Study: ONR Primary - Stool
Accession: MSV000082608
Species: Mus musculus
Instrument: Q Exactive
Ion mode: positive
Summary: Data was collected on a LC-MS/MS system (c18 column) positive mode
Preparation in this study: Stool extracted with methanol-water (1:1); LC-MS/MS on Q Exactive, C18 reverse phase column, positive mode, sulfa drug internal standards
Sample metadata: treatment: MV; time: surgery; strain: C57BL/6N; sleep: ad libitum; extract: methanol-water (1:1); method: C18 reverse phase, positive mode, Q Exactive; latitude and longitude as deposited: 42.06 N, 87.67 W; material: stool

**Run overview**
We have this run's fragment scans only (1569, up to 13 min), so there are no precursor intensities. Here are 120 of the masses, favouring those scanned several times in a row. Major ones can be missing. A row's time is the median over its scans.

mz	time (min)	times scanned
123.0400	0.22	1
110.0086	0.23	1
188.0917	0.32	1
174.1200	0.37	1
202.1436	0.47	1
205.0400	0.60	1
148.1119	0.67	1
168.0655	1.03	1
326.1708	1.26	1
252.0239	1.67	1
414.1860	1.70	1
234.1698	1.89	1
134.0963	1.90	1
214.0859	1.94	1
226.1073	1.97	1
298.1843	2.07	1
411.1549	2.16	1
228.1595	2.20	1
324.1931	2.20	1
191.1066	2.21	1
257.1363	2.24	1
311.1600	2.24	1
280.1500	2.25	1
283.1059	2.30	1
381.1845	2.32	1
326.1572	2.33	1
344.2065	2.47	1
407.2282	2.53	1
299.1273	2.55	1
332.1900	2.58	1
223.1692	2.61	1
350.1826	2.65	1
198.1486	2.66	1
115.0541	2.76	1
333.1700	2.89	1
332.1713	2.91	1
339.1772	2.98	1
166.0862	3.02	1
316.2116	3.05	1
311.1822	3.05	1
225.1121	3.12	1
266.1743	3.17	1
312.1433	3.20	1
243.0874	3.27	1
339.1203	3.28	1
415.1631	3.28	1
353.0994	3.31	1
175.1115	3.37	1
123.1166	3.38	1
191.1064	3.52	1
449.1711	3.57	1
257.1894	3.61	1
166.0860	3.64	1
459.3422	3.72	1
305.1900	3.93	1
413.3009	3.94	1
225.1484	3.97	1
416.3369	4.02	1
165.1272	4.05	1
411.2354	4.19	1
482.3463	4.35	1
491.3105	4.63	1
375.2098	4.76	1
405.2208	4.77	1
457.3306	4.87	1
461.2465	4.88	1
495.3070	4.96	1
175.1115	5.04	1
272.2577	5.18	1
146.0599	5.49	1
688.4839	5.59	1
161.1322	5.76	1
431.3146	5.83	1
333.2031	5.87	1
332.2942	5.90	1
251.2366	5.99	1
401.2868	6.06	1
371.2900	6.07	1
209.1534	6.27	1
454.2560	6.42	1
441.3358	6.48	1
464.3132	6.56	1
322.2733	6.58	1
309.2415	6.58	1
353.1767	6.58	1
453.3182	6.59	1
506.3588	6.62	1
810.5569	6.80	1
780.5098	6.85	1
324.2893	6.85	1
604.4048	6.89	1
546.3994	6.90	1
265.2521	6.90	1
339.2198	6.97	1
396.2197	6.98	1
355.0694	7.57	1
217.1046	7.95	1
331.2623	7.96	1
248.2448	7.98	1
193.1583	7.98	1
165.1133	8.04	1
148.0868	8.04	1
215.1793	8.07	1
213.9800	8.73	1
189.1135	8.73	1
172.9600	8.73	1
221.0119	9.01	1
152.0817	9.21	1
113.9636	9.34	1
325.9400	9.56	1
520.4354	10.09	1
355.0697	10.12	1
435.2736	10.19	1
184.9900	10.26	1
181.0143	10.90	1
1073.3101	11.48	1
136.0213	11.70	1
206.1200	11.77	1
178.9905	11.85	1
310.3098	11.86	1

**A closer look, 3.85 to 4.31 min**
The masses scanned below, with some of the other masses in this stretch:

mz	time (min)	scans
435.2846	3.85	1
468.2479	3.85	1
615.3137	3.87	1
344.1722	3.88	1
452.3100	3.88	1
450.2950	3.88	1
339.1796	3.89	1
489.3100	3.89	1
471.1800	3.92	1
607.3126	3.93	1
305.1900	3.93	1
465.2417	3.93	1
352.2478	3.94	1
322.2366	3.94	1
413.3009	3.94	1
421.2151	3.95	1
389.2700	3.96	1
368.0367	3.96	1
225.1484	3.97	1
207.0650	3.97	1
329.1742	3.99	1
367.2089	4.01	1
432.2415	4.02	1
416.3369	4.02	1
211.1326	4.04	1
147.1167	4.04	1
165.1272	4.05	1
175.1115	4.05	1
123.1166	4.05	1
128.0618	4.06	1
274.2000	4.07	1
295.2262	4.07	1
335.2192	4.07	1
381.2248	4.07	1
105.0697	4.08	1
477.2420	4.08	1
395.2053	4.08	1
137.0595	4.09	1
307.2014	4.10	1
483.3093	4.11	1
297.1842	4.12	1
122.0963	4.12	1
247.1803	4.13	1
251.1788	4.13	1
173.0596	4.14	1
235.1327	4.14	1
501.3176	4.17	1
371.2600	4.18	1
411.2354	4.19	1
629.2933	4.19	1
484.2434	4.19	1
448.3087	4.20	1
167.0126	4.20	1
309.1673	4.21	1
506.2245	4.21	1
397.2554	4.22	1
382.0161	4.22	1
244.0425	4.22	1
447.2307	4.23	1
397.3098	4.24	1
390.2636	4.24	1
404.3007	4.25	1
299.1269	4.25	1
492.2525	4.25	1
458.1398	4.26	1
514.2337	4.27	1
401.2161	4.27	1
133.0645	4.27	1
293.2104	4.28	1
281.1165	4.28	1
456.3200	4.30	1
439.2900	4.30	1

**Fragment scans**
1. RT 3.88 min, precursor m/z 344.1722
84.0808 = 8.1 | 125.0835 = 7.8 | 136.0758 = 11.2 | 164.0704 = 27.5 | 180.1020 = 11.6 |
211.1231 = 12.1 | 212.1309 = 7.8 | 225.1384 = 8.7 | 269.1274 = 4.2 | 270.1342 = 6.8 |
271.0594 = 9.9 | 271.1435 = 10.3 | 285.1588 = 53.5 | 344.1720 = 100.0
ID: Precursor loses C5H8O4 to 212.1309. Low-mass fragments fit 136.0758 C8H10NO+, 84.0808 C5H10N+. Possible markers: 136.0758 (tyrosine immonium), 84.0808 (lysine or pipecolate immonium).

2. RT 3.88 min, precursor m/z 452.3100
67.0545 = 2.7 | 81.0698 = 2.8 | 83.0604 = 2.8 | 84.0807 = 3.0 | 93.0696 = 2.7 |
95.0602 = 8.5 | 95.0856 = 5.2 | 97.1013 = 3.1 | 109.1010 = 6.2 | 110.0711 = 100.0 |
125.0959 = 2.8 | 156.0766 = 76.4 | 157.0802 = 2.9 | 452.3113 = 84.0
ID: Tentative composition C24H42N3O5+. Another ion of the same compound would help confirm this. (p = 0.52).
Peak assignments:
452.3113 C24H42N3O5+ (precursor)
156.0766 C6H10N3O2+
110.0711 C5H8N3+
109.1010 C8H13+
95.0856 C7H11+
95.0602 C5H7N2+

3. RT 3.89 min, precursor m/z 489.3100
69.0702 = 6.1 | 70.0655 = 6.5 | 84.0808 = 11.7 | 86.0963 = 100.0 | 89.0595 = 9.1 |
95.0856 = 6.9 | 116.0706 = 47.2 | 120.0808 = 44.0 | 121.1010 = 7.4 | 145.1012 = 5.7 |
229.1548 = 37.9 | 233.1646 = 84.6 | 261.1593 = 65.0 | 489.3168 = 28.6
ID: Low-mass fragments fit 145.1012 C11H13+, 121.1010 C9H13+, 120.0808 C8H10N+, 116.0706 C5H10NO2+, 95.0856 C7H11+, 89.0595 C4H9O2+, 86.0963 C5H12N+, 84.0808 C5H10N+, 70.0655 C4H8N+, 69.0702 C5H9+. Possible markers: 120.0808 (phenylalanine immonium), 86.0963 (leucine or isoleucine immonium). Tentative formulas, best first: C31H41N2O3+, score 0.49.

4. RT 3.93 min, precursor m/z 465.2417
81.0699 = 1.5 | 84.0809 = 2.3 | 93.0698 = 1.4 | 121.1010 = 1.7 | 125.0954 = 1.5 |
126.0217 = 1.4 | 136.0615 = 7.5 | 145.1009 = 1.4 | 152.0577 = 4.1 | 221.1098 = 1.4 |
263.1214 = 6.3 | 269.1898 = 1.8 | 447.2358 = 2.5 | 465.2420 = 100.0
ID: Low-mass fragments fit 145.1009 C11H13+, 136.0615 C5H6N5+, 121.1010 C9H13+, 93.0698 C7H9+, 84.0809 C5H10N+, 81.0699 C6H9+. Possible markers: 136.0615 (protonated adenine), 84.0809 (lysine or pipecolate immonium).

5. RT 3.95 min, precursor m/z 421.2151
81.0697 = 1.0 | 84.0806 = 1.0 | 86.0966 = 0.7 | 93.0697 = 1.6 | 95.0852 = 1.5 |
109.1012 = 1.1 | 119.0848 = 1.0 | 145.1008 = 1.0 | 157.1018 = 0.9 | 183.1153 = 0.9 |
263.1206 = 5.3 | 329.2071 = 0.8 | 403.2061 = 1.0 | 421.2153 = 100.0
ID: Tentative composition C22H33N2O4S+. (p = 0.54).
Structure candidates for C22H32N2O4S [M+H]+, most likely first:
CCOc1ccc(NC(=O)CC(C2CC2)C2CC2)cc1S(=O)(=O)N1CCCCC1 (0.10)
not listed (0.90)
Peak assignments:
421.2153 C22H33N2O4S+ (precursor)
403.2061 C22H31N2O3S+
263.1206 C14H19N2OS+
157.1018 C12H13+
145.1008 C11H13+
119.0848 C9H11+
109.1012 C8H13+
95.0852 C7H11+
93.0697 C7H9+
86.0966 C5H12N+
84.0806 C5H10N+
81.0697 C6H9+

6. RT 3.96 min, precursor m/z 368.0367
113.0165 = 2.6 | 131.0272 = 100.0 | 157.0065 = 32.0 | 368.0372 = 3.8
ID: Likely 5'-hydroxymethyl-5'-desmethylmeloxicam, CN1C(C(=O)Nc2ncc(CO)s2)=C(O)c2ccccc2S1(=O)=O (C14H13N3O5S2, [M+H]+). (p = 0.70). Likely class: Benzothiazines.
Structure candidates for C14H13N3O5S2 [M+H]+, most likely first:
5'-hydroxymethyl-5'-desmethylmeloxicam, CN1C(C(=O)Nc2ncc(CO)s2)=C(O)c2ccccc2S1(=O)=O (0.70)
Cc1cnc(N(O)C(=O)C2=C(O)c3ccccc3S(=O)(=O)N2C)s1 (0.04)
not listed (0.26)
Peak assignments:
368.0372 C14H14N3O5S2+ (precursor)
157.0065 C5H5N2O2S+ (piece *C(=O)Nc1ncc(CO)s1)
131.0272 C4H7N2OS+ (piece *Nc1ncc(CO)s1)

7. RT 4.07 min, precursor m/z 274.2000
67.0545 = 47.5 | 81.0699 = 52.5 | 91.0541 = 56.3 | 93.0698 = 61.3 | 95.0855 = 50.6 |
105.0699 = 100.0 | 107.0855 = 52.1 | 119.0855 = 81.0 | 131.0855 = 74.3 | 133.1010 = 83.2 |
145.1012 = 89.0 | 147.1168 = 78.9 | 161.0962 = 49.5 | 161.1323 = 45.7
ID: Ion C14H28NO4+, likely [M+H]+ of C14H27NO4; structure open. (p = 0.72).
Peak assignments:
161.1323 C12H17+
161.0962 C11H13O+
147.1168 C11H15+
145.1012 C11H13+
133.1010 C10H13+
131.0855 C10H11+
119.0855 C9H11+
107.0855 C8H11+
105.0699 C8H9+
95.0855 C7H11+
93.0698 C7H9+
91.0541 C7H7+
81.0699 C6H9+
67.0545 C5H7+

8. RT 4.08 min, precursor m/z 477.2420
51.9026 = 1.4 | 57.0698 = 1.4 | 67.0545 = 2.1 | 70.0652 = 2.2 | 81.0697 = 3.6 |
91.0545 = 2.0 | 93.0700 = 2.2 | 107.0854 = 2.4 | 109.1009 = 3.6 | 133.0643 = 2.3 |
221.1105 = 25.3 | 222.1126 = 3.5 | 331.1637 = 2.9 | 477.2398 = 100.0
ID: Low-mass fragments fit 109.1009 C8H13+, 107.0854 C8H11+, 93.0700 C7H9+, 91.0545 C7H7+, 81.0697 C6H9+, 70.0652 C4H8N+, 67.0545 C5H7+, 57.0698 C4H9+. Tentative formulas, best first: C25H37N2O5S+, score 0.16.

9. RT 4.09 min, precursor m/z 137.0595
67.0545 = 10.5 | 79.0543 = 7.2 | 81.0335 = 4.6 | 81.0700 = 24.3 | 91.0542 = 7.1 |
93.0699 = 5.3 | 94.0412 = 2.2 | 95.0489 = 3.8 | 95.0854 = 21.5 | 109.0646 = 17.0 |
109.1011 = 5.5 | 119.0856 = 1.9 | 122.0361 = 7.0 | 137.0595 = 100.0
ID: Ion C8H9O2+, likely [M+H]+ of C8H8O2; structure open. (p = 0.80).
Peak assignments:
137.0595 C8H9O2+ (precursor)
122.0361 C7H6O2+•
109.0646 C7H9O+
95.0489 C6H7O+
93.0699 C7H9+
91.0542 C7H7+
81.0700 C6H9+
81.0335 C5H5O+
79.0543 C6H7+
67.0545 C5H7+

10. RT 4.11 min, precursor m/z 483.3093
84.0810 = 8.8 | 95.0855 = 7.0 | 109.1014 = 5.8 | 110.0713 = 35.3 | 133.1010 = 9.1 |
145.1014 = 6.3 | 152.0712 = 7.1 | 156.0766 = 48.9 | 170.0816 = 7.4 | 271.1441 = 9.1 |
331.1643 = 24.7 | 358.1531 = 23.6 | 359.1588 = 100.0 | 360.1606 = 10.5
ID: Tentative composition C30H43O5+. Another ion of the same compound would help confirm this. Much of the strong signal is not assigned to this ion.

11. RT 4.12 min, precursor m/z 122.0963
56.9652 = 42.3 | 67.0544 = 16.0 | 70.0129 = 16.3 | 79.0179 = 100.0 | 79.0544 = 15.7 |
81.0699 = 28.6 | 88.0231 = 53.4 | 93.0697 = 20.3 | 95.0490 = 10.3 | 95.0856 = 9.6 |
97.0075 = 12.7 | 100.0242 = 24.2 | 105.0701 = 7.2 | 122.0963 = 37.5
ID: Composition C8H12N+; not identified further. Much of the strong signal is not assigned to this ion.

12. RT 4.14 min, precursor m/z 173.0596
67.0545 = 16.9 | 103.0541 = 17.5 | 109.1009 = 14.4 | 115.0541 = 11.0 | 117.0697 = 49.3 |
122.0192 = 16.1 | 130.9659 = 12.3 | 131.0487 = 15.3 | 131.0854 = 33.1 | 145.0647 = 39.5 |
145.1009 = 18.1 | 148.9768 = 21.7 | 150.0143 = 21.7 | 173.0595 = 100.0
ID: Composition C11H9O2+; not identified further.

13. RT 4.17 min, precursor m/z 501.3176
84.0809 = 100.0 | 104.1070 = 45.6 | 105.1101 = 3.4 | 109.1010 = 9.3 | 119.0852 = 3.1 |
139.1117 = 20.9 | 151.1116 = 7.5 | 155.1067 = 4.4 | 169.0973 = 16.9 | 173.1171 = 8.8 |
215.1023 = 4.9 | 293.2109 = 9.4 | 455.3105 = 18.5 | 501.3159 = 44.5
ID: Low-mass fragments fit 173.1171 C9H17O3+, 169.0973 C8H13N2O2+, 151.1116 C10H15O+, 139.1117 C9H15O+, 109.1010 C8H13+, 104.1070 C5H14NO+, 84.0809 C5H10N+. Possible markers: 104.1070 (choline), 84.0809 (lysine or pipecolate immonium). Tentative formulas, best first: C25H45N2O8+, score 0.49.

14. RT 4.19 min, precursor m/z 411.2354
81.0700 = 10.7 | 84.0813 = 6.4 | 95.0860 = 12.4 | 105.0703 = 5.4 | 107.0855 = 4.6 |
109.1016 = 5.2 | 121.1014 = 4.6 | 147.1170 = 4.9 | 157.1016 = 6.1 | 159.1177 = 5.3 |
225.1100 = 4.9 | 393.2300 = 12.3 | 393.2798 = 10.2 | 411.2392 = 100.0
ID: Low-mass fragments fit 157.1016 C12H13+, 147.1170 C11H15+, 121.1014 C9H13+, 109.1016 C8H13+, 107.0855 C8H11+, 105.0703 C8H9+, 95.0860 C7H11+, 84.0813 C5H10N+, 81.0700 C6H9+. Possible markers: 84.0813 (lysine or pipecolate immonium).

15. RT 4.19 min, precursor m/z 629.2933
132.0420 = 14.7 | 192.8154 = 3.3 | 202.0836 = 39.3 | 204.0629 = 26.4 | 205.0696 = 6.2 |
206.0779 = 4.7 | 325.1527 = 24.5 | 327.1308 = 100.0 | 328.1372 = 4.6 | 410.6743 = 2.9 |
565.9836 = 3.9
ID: Ion C33H42N4NaO7+, likely [M+Na]+ of C33H42N4O7; structure open. (p = 0.73). Likely class: Tetrapyrroles and derivatives.
Peak assignments:
325.1527 C17H22N2NaO3+
204.0629 C9H11NNaO3+
202.0836 C10H13NNaO2+
132.0420 C6H7NNaO+

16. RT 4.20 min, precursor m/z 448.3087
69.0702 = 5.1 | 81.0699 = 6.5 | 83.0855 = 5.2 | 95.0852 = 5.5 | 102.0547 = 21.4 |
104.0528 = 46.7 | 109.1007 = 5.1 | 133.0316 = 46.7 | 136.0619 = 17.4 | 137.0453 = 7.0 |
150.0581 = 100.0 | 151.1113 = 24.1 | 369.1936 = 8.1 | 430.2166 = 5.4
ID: Tentative formulas, best first: C23H46NO5S+, score 0.55. The first would be C23H45NO5S as [M+H]+. Under C23H46NO5S+: fragments: 151.1113 C10H15O+, 150.0581 C5H12NO2S+, 137.0453 C4H9O5+, 133.0316 C5H9O2S+, 109.1007 C8H13+, 104.0528 C4H10NS+, 102.0547 C4H8NO2+, 95.0852 C7H11+, 83.0855 C6H11+, 81.0699 C6H9+, 69.0702 C5H9+.

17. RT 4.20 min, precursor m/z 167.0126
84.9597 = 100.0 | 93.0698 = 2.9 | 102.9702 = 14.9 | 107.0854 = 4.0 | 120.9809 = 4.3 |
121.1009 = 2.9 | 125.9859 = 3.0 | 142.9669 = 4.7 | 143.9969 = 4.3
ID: Probably not a sample metabolite as such: calcium adduct ion, CaC5H7N2O2+. (p = 0.86)

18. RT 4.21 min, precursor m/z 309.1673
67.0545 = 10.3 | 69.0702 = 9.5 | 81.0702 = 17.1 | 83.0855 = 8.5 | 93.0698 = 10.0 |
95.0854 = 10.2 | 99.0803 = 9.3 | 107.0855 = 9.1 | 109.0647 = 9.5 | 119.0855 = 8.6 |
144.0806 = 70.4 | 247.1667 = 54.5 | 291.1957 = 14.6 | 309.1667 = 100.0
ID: Ion C15H26NaO5+, likely [M+Na]+ of C15H26O5; structure open. (p = 0.94).
Peak assignments:
309.1667 C15H26NaO5+ (precursor)
247.1667 C14H24NaO2+
119.0855 C9H11+
109.0647 C7H9O+
107.0855 C8H11+
99.0803 C6H11O+
95.0854 C7H11+
93.0698 C7H9+
83.0855 C6H11+
81.0702 C6H9+
69.0702 C5H9+
67.0545 C5H7+

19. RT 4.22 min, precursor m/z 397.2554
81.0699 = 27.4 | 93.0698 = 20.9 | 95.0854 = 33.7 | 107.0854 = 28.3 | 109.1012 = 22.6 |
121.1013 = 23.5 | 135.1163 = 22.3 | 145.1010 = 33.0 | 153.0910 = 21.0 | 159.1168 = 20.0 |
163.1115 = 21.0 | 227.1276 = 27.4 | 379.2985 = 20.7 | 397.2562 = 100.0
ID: Tentative composition C20H38NaO6+. Another ion of the same compound would help confirm this. (p = 0.80).
Peak assignments:
397.2562 C20H38NaO6+ (precursor)
227.1276 C12H19O4+
163.1115 C11H15O+
159.1168 C12H15+
153.0910 C9H13O2+
145.1010 C11H13+
135.1163 C10H15+
121.1013 C9H13+
109.1012 C8H13+
107.0854 C8H11+
95.0854 C7H11+
93.0698 C7H9+
81.0699 C6H9+

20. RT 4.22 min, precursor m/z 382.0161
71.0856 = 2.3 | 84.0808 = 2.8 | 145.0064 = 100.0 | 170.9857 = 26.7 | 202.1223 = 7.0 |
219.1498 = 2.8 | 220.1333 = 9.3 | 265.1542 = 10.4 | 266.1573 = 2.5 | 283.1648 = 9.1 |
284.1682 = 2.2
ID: Likely 5'-Carboxy meloxicam, CN1C(C(=O)Nc2ncc(C(=O)O)s2)=C(O)c2ccccc2S1(=O)=O (C14H11N3O6S2, [M+H]+). (p = 0.81).
Structure candidates for C14H11N3O6S2 [M+H]+, most likely first:
5'-Carboxy meloxicam, CN1C(C(=O)Nc2ncc(C(=O)O)s2)=C(O)c2ccccc2S1(=O)=O (0.81)
not listed (0.19)
Peak assignments:
170.9857 C5H3N2O3S+ (piece *C(=O)Nc1ncc(C(=O)O)s1)
145.0064 C4H5N2O2S+ (piece *Nc1ncc(C(=O)O)s1)

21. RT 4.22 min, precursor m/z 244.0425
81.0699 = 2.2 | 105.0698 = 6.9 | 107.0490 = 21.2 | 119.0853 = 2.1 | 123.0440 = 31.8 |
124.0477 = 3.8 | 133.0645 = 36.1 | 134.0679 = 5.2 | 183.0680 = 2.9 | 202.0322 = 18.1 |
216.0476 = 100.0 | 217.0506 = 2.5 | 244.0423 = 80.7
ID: Tentative composition C13H10NO2S+. (p = 0.78).
Peak assignments:
244.0423 C13H10NO2S+ (precursor)
216.0476 C12H10NOS+
202.0322 C11H8NOS+
123.0440 C7H7O2+
107.0490 C7H7O+

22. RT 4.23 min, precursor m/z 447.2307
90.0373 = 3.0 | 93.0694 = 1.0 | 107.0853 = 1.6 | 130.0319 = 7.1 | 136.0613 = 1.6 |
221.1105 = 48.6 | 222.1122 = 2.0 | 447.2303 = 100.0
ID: Tentative formulas, best first: C24H35N2O4S+, score 0.66. The first would be C24H34N2O4S as [M+H]+. Under C24H35N2O4S+: fragment formulas: 221.1105 C12H17N2S+, 130.0319 C5H8NOS+, 90.0373 C3H8NS+.

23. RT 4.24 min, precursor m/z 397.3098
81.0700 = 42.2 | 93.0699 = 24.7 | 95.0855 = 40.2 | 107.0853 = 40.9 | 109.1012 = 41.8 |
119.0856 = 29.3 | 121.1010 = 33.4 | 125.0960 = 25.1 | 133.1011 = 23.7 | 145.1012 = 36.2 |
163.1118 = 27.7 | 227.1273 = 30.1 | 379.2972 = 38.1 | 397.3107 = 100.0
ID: Composition C27H41O2+; not identified further. (p = 1.00).
Structure candidates, most likely first:
Calcitetrol, C=C1C(=CC=C2CCCC3(C)C2CCC3C(C)CCC(O)C(C)(C)O)CC(O)CC1O as [M+H-2H2O]+ (0.19)
C=C1CCC(O)(O)CC1=CC=C1CCCC2(C)C1CCC2C(C)CCC(O)C(C)(C)O as [M+H-2H2O]+ (0.05)
25-hydroxy-24-oxocalciol, C=C1CCC(O)CC1=CC=C1CCCC2(C)C1CCC2C(C)CCC(=O)C(C)(C)O as [M+H-H2O]+ (0.05)
C=C1CCC(O)(O)CC1=CC=C1CCCC2(C)C1CCC2C(C)CCC(=O)C(C)C as [M+H-H2O]+ (0.05)
not listed (0.66)
Peak assignments:
397.3107 C27H41O2+ (precursor)
163.1118 C11H15O+
145.1012 C11H13+
133.1011 C10H13+
125.0960 C8H13O+
121.1010 C9H13+
119.0856 C9H11+
109.1012 C8H13+
107.0853 C8H11+
95.0855 C7H11+
93.0699 C7H9+
81.0700 C6H9+

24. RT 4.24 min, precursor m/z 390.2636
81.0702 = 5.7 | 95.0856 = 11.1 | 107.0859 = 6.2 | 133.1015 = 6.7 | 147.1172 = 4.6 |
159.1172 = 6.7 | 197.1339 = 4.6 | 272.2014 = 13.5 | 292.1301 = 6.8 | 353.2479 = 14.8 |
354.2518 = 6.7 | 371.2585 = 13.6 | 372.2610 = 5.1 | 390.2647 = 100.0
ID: Tentative composition C23H36NO4+. (p = 0.80).
Peak assignments:
390.2647 C23H36NO4+ (precursor)
272.2014 C18H26NO+
159.1172 C12H15+
147.1172 C11H15+
133.1015 C10H13+
107.0859 C8H11+
95.0856 C7H11+
81.0702 C6H9+

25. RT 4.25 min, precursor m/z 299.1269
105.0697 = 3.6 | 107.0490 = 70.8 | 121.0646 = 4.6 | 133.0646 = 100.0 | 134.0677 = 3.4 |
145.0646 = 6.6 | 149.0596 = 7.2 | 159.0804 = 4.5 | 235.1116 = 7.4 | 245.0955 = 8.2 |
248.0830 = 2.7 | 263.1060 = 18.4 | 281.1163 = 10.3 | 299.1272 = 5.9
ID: [M+H]+ of Enterolactone (C18H18O4); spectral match. O=C1OCC(Cc2cccc(O)c2)C1Cc1cccc(O)c1.
Peak assignments:
299.1272 C18H19O4+ (precursor)
281.1163 C18H17O3+
263.1060 C18H15O2+
245.0955 C18H13O+
235.1116 C17H15O+
159.0804 C11H11O+
149.0596 C9H9O2+
145.0646 C10H9O+
133.0646 C9H9O+
121.0646 C8H9O+
107.0490 C7H7O+ (piece *Cc1cccc(O)c1)
105.0697 C8H9+

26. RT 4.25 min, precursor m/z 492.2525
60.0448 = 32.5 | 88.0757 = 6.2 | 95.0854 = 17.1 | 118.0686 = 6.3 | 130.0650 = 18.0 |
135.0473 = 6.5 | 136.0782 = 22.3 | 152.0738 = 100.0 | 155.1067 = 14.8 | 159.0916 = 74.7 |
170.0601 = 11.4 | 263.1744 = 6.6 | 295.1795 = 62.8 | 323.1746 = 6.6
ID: Tentative composition C25H38N3O5S+. (p = 0.53).
Peak assignments:
323.1746 C20H23N2O2+
295.1795 C19H23N2O+
263.1744 C15H23N2O2+
159.0916 C10H11N2+
155.1067 C9H15O2+
152.0738 C5H14NO2S+
136.0782 C5H14NOS+
135.0473 C5H11O2S+
130.0650 C9H8N+
118.0686 C5H12NS+
95.0854 C7H11+
88.0757 C4H10NO+
60.0448 C2H6NO+

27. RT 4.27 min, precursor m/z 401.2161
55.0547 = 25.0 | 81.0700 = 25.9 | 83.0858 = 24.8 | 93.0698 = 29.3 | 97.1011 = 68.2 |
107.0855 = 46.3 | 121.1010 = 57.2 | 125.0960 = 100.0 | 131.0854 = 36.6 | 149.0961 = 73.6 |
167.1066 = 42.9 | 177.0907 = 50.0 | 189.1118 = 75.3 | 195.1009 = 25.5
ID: Ion C20H33O8+, likely [M+H]+ of C20H32O8; structure open. (p = 0.92).
Peak assignments:
195.1009 C11H15O3+
189.1118 C9H17O4+
177.0907 C11H13O2+
167.1066 C10H15O2+
149.0961 C10H13O+
131.0854 C10H11+
125.0960 C8H13O+
121.1010 C9H13+
107.0855 C8H11+
97.1011 C7H13+
93.0698 C7H9+
83.0858 C6H11+
81.0700 C6H9+
55.0547 C4H7+

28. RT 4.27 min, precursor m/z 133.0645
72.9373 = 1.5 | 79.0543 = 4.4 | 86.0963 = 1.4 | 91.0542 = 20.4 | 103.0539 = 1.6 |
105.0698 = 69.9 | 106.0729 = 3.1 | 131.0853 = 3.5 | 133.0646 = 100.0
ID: Composition C9H9O+; not identified further. (p = 1.00).
Peak assignments:
133.0646 C9H9O+ (precursor)
105.0698 C8H9+
91.0542 C7H7+
79.0543 C6H7+

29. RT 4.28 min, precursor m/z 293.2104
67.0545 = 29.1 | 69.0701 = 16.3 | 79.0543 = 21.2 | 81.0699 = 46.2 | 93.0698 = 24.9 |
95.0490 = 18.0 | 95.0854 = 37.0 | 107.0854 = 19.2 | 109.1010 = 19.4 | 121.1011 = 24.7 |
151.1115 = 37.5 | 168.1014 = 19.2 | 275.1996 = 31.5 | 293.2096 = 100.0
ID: Composition C18H29O3+; not identified further. (p = 1.00).
Peak assignments:
293.2096 C18H29O3+ (precursor)
275.1996 C18H27O2+
151.1115 C10H15O+
121.1011 C9H13+
109.1010 C8H13+
107.0854 C8H11+
95.0854 C7H11+
95.0490 C6H7O+
93.0698 C7H9+
81.0699 C6H9+
79.0543 C6H7+
69.0701 C5H9+
67.0545 C5H7+

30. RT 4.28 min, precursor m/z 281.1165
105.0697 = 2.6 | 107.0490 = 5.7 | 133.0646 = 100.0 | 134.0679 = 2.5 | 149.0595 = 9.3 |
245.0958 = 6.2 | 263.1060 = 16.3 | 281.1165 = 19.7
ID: Appears at about the same time as scan 25, and the two masses fit one molecule, C18H18O4, as [M+H]+ there and [M+H-H2O]+ here. So this ion is probably C18H17O3+.
Peak assignments:
281.1165 C18H17O3+ (precursor)
263.1060 C18H15O2+
245.0958 C18H13O+
149.0595 C9H9O2+
133.0646 C9H9O+
107.0490 C7H7O+

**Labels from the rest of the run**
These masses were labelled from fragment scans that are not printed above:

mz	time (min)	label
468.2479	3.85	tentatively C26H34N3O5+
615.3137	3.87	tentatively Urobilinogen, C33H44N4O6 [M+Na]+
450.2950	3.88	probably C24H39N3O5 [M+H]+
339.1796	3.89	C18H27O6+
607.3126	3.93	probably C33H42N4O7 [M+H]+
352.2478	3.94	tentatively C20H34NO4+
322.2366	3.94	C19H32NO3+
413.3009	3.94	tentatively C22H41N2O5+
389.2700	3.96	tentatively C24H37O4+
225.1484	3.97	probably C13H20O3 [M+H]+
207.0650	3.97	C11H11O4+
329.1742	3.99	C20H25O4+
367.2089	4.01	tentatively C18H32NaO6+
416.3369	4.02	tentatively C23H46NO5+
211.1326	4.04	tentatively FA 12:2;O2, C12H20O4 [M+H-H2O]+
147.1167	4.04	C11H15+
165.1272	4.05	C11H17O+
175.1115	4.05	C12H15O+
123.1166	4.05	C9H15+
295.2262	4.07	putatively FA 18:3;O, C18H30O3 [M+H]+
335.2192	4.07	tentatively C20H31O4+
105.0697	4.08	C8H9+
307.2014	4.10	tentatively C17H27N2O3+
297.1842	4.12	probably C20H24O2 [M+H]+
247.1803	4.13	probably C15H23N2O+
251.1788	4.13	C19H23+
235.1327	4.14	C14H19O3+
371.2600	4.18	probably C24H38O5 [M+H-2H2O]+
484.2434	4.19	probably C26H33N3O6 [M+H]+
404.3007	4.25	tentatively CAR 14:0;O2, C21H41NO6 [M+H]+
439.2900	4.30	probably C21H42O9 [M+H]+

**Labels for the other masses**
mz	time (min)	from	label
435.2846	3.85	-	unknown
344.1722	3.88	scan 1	unknown
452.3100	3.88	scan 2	tentatively C24H42N3O5+
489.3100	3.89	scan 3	unknown
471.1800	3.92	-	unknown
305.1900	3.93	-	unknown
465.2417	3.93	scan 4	unknown
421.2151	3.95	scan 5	tentatively C22H33N2O4S+
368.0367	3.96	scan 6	likely 5'-hydroxymethyl-5'-desmethylmeloxicam, C14H13N3O5S2 [M+H]+
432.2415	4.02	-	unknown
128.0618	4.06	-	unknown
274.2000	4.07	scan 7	probably C14H27NO4 [M+H]+
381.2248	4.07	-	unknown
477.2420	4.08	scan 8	unknown
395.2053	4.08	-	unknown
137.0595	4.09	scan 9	probably C8H8O2 [M+H]+
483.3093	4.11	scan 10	tentatively C30H43O5+ (the spectrum may be mixed)
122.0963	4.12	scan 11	probably C8H12N+ (the spectrum may be mixed)
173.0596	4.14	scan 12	probably C11H9O2+
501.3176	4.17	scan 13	unknown
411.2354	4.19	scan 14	unknown
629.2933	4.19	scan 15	probably C33H42N4O7 [M+Na]+
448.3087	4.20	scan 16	unknown
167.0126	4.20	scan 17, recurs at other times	probably a calcium adduct ion (perhaps background, or a peak's tail)
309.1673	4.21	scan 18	probably C15H26O5 [M+Na]+
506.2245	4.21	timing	probably [M+Na]+ of the molecule that gives 484.2434 (C26H33N3O6)
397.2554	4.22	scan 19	tentatively C20H38NaO6+
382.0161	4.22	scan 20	likely 5'-Carboxy meloxicam, C14H11N3O6S2 [M+H]+
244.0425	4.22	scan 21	tentatively C13H10NO2S+
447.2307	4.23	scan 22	unknown
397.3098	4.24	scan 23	C27H41O2+
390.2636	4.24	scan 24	tentatively C23H36NO4+
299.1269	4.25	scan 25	putatively Enterolactone, C18H18O4 [M+H]+
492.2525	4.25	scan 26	tentatively C25H38N3O5S+
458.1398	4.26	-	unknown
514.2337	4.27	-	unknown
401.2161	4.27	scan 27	probably C20H32O8 [M+H]+
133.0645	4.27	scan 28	C9H9O+
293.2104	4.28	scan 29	C18H29O3+
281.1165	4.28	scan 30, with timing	probably [M+H-H2O]+ of the molecule that gives 299.1269 (putatively Enterolactone)
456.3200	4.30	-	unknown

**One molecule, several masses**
- At 4.19 min, 2 masses probably come from one molecule, C26H33N3O6: 484.2434 [M+H]+ and 506.2245 [M+Na]+.
- At 4.25 min, 2 masses probably come from one molecule, putatively Enterolactone (C18H18O4): 299.1269 [M+H]+ and 281.1165 [M+H-H2O]+.